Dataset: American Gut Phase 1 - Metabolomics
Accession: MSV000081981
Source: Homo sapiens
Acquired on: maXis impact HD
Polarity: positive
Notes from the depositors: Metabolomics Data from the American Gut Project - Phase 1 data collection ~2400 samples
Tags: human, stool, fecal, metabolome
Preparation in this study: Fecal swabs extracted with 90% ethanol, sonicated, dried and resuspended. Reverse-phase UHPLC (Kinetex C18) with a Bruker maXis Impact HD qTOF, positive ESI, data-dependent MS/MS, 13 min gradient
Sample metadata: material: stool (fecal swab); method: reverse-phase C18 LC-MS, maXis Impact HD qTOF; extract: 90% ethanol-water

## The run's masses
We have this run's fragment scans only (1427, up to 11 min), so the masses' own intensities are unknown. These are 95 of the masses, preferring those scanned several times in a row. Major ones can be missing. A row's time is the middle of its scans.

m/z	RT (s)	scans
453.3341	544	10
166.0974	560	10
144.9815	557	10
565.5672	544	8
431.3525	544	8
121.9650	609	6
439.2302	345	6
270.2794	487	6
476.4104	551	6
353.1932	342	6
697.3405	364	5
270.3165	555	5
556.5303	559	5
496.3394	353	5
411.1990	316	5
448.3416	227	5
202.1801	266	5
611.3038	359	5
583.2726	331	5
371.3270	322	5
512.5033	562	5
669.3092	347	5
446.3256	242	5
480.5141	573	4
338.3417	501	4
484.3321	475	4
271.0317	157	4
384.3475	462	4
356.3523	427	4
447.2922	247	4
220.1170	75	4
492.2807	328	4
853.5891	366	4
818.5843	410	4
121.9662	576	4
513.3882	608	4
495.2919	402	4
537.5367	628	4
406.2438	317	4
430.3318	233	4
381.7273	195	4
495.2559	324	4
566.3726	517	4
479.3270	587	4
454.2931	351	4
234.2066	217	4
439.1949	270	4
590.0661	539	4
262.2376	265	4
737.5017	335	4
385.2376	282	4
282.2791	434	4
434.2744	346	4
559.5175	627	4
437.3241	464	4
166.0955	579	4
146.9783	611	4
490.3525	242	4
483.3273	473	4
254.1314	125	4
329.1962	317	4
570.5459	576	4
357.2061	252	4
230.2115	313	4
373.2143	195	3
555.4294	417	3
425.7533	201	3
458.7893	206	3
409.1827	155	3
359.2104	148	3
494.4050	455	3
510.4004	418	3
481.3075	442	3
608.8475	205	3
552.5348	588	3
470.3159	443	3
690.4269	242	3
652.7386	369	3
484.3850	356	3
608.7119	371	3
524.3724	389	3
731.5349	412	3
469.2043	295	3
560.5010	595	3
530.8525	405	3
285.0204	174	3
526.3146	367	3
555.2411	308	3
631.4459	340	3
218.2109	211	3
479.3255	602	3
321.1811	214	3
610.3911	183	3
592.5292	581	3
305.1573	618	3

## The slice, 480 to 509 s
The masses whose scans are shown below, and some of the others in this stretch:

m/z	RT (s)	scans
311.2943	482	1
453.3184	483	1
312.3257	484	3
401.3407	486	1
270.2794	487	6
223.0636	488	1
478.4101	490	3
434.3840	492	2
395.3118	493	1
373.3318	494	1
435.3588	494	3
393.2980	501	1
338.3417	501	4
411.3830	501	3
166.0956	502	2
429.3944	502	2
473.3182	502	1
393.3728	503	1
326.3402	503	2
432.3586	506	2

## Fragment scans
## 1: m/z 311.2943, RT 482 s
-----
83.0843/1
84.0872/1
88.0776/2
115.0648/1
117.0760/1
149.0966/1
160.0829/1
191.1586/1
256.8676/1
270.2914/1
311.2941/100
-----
Ion formula probably C20H39O2+.

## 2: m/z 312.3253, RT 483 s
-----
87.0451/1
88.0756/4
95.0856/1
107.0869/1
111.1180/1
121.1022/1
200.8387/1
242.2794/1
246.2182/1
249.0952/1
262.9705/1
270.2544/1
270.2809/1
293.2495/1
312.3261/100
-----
Ion formula probably C20H42NO+.

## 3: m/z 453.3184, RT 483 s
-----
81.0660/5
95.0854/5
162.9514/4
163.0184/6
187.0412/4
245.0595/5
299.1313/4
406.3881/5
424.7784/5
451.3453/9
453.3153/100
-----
Ion formula probably C24H46NaO6+.

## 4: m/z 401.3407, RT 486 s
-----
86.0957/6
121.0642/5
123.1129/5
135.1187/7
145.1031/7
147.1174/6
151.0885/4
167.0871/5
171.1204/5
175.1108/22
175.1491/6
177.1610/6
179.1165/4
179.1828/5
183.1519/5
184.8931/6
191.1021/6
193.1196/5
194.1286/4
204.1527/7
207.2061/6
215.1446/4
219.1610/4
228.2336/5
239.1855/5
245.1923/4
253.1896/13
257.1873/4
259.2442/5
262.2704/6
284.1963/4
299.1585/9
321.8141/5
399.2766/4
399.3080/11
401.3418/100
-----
Low-mass fragments fit 147.1174 C11H15+, 86.0957 C5H12N+. Possible markers: 86.0957 (leucine or isoleucine immonium).

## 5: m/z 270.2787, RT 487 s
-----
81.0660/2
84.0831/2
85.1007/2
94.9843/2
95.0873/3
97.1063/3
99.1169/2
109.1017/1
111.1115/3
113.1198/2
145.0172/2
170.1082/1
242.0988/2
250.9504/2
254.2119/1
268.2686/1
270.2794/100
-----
Ion formula C17H36NO+; adduct and structure open. A better scan would help confirm this.

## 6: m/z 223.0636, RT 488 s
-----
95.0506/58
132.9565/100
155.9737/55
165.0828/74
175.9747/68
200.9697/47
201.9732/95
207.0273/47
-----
Likely siloxane background ion. A better scan would help confirm this.

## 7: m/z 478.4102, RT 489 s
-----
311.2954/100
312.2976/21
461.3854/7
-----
Ion formula C26H56NO6+; adduct and structure open. Some main peaks are unassigned, so the spectrum may be mixed.

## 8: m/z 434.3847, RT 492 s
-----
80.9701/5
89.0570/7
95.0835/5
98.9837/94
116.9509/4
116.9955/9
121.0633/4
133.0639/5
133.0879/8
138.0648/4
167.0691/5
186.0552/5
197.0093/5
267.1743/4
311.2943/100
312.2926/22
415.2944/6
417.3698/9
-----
Likely formula C24H48O5 ([M+NH4]+, ion C24H52NO5+). Some main peaks are unassigned, so the spectrum may be mixed.

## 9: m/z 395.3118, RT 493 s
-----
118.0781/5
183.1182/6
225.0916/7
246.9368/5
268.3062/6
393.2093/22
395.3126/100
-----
Ion formula probably C22H44NaO4+. Another ion of the same compound would help confirm this.

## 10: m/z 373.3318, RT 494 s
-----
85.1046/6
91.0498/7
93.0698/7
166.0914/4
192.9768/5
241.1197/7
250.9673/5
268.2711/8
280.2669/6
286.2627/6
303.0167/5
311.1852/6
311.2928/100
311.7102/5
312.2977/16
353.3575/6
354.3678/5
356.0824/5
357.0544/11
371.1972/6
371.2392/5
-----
[M+H]+ of C22H44O4; probably 2-(2-hydroxyethoxy)ethyl octadecanoate, CCCCCCCCCCCCCCCCCC(=O)OCCOCCO or a near isomer. Class: Fatty Acyls. A better scan would help confirm this.
Peak formulas, by exact mass: 311.2928 C20H39O2+ loss of C2H6O2; 93.0698 C7H9+

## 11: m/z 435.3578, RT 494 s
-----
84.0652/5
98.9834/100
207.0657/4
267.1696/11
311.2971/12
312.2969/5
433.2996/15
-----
Tentatively Tris(2-ethylhexyl)phosphate, CCCCC(CC)COP(=O)(OCC(CC)CCCC)OCC(CC)CCCC (C24H51O4P, [M+H]+). Class: Organic phosphoric acids and derivatives. A better scan would help confirm this.
Candidates for C24H51O4P [M+H]+, with the chance of each: Tris(2-ethylhexyl)phosphate, CCCCC(CC)COP(=O)(OCC(CC)CCCC)OCC(CC)CCCC 0.53; didodecyl hydrogen phosphate, CCCCCCCCCCCCOP(=O)(O)OCCCCCCCCCCCC 0.03; trioctyl phosphate, CCCCCCCCOP(=O)(OCCCCCCCC)OCCCCCCCC 0.03; other 0.41
Peak formulas, by exact mass: 98.9834 H4O4P+

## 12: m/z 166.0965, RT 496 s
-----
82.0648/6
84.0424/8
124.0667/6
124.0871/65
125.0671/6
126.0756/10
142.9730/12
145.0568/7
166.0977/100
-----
Ion formula probably C8H12N3O+. A better scan would help confirm this.
Candidates for C8H11N3O [M+H]+, with the chance of each: CC(=O)Nc1cnc(C)nc1C (in silico) 0.04; N-(2,5-dimethylpyrimidin-4-yl)acetamide, CC(=O)Nc1nc(C)ncc1C (in silico) 0.04; N-(4,6-dimethylpyrimidin-2-yl)acetamide, CC(=O)Nc1nc(C)cc(C)n1 0.03; 1-(4,6-dimethyl-1,3,5-triazin-2-yl)propan-2-one, CC(=O)Cc1nc(C)nc(C)n1 0.03; other 0.86
Peak formulas, by exact mass: 166.0977 C8H12N3O+ (precursor); 124.0871 C6H10N3+ loss of C2H2O; 82.0648 C5H8N+ loss of C3H4N2O

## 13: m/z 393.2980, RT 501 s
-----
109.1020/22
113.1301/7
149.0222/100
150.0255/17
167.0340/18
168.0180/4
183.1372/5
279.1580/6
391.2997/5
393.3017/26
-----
Ion formula probably C24H41O4+. A better scan would help confirm this.
Candidates for C24H40O4 [M+H]+, with the chance of each: Muqubilin, CC(=CCCC1(C)CCC(C(C)C(=O)O)OO1)CCC1=C(C)CCCC1(C)C 0.23; C=C1CCCC2C1(C)CCC(C)C2(C)CCC1(C)CCC(C(C)C(=O)O)OO1 0.10; diacarperoxide D, CC1=C(CCC2(C)CCC(C(C)C(=O)O)OO2)C2(C)CCCC(C)(C)C2CC1 0.03; other 0.64
Peak formulas, by exact mass: 279.1580 C16H23O4+; 183.1372 C11H19O2+; 167.0340 C8H7O4+; 149.0222 C8H5O3+

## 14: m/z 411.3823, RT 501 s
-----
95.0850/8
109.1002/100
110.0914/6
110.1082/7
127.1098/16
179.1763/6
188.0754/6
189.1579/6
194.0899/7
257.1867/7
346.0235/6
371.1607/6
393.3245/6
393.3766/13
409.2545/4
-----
Ion formula C26H51O3+; adduct and structure open. A better scan would help confirm this.
Peak formulas, by exact mass: 109.1002 C8H13+; 95.0850 C7H11+

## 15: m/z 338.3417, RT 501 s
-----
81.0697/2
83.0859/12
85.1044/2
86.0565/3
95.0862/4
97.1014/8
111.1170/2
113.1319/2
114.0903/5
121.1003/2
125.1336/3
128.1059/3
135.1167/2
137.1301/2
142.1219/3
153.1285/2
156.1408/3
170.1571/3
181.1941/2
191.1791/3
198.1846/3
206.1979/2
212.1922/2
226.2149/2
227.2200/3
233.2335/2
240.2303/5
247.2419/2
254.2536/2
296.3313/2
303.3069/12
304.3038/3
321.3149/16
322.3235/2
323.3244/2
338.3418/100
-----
Probably FA 22:1 amide, C22H43NO, as [M+H]+.
Peak formulas, by exact mass: 338.3418 C22H44NO+ (precursor); 321.3149 C22H41O+ loss of NH3; 296.3313 C20H42N+ loss of C2H2O; 240.2303 C15H30NO+ loss of C7H14; 226.2149 C14H28NO+; 198.1846 C12H24NO+; 181.1941 C13H25+; 142.1219 C8H16NO+; 135.1167 C10H15+; 128.1059 C7H14NO+; 121.1003 C9H13+; 114.0903 C6H12NO+; 113.1319 C8H17+; 111.1170 C8H15+; 97.1014 C7H13+; 95.0862 C7H11+; 83.0859 C6H11+; 81.0697 C6H9+

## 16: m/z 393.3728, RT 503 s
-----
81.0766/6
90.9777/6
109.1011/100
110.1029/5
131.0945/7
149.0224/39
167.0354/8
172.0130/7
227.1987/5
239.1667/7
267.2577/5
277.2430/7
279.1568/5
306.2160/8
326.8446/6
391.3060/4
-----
Ion formula probably C26H49O2+. A better scan would help confirm this.
Peak formulas, by exact mass: 109.1011 C8H13+

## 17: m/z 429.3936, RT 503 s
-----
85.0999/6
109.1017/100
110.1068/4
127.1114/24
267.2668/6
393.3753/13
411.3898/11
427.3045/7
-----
Ion formula C26H53O4+; adduct and structure open. A better scan would help confirm this.
Peak formulas, by exact mass: 267.2668 C18H35O+; 127.1114 C8H15O+; 109.1017 C8H13+

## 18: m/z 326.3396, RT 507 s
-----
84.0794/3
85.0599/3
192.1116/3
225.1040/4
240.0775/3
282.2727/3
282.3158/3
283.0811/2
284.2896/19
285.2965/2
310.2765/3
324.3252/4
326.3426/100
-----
Ion formula C21H44NO+; adduct and structure open. A better scan would help confirm this.

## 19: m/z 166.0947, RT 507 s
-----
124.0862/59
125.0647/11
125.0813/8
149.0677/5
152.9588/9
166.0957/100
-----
Low-mass fragments fit 125.0813 C5H9N4+, 124.0862 C6H10N3+. Tentative formulas, best first: C6H13N3NaO+, score 0.12.

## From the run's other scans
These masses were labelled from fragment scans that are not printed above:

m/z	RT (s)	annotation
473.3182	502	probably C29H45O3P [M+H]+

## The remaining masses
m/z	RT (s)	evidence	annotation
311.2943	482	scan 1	tentatively C20H39O2+
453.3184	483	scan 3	tentatively C24H46NaO6+
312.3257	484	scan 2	tentatively C20H42NO+
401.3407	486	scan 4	unassigned
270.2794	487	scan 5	probably C17H36NO+
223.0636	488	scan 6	probably a siloxane background ion
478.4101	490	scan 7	probably C26H56NO6+ (the spectrum may be mixed)
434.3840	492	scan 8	probably C24H48O5 [M+NH4]+ (the spectrum may be mixed)
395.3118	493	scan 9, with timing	probably [M+Na]+ of the molecule that gives 373.3318 (likely 2-(2-hydroxyethoxy)ethyl octadecanoate or an isomer), usually a lab contaminant
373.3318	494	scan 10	likely 2-(2-hydroxyethoxy)ethyl octadecanoate or an isomer, C22H44O4 [M+H]+, usually a lab contaminant
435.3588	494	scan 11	tentatively Tris(2-ethylhexyl)phosphate, C24H51O4P [M+H]+, usually a lab contaminant
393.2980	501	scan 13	tentatively C24H41O4+
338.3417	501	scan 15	likely FA 22:1 amide, C22H43NO [M+H]+, usually a lab contaminant
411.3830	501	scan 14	probably C26H51O3+
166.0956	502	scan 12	tentatively C8H12N3O+
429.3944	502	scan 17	probably C26H53O4+
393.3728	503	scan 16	tentatively C26H49O2+
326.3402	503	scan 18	probably C21H44NO+
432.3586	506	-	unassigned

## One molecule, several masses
- At 494 s, 2 masses probably come from one molecule, likely 2-(2-hydroxyethoxy)ethyl octadecanoate or an isomer (C22H44O4), usually a lab contaminant: 373.3318 [M+H]+ and 395.3118 [M+Na]+.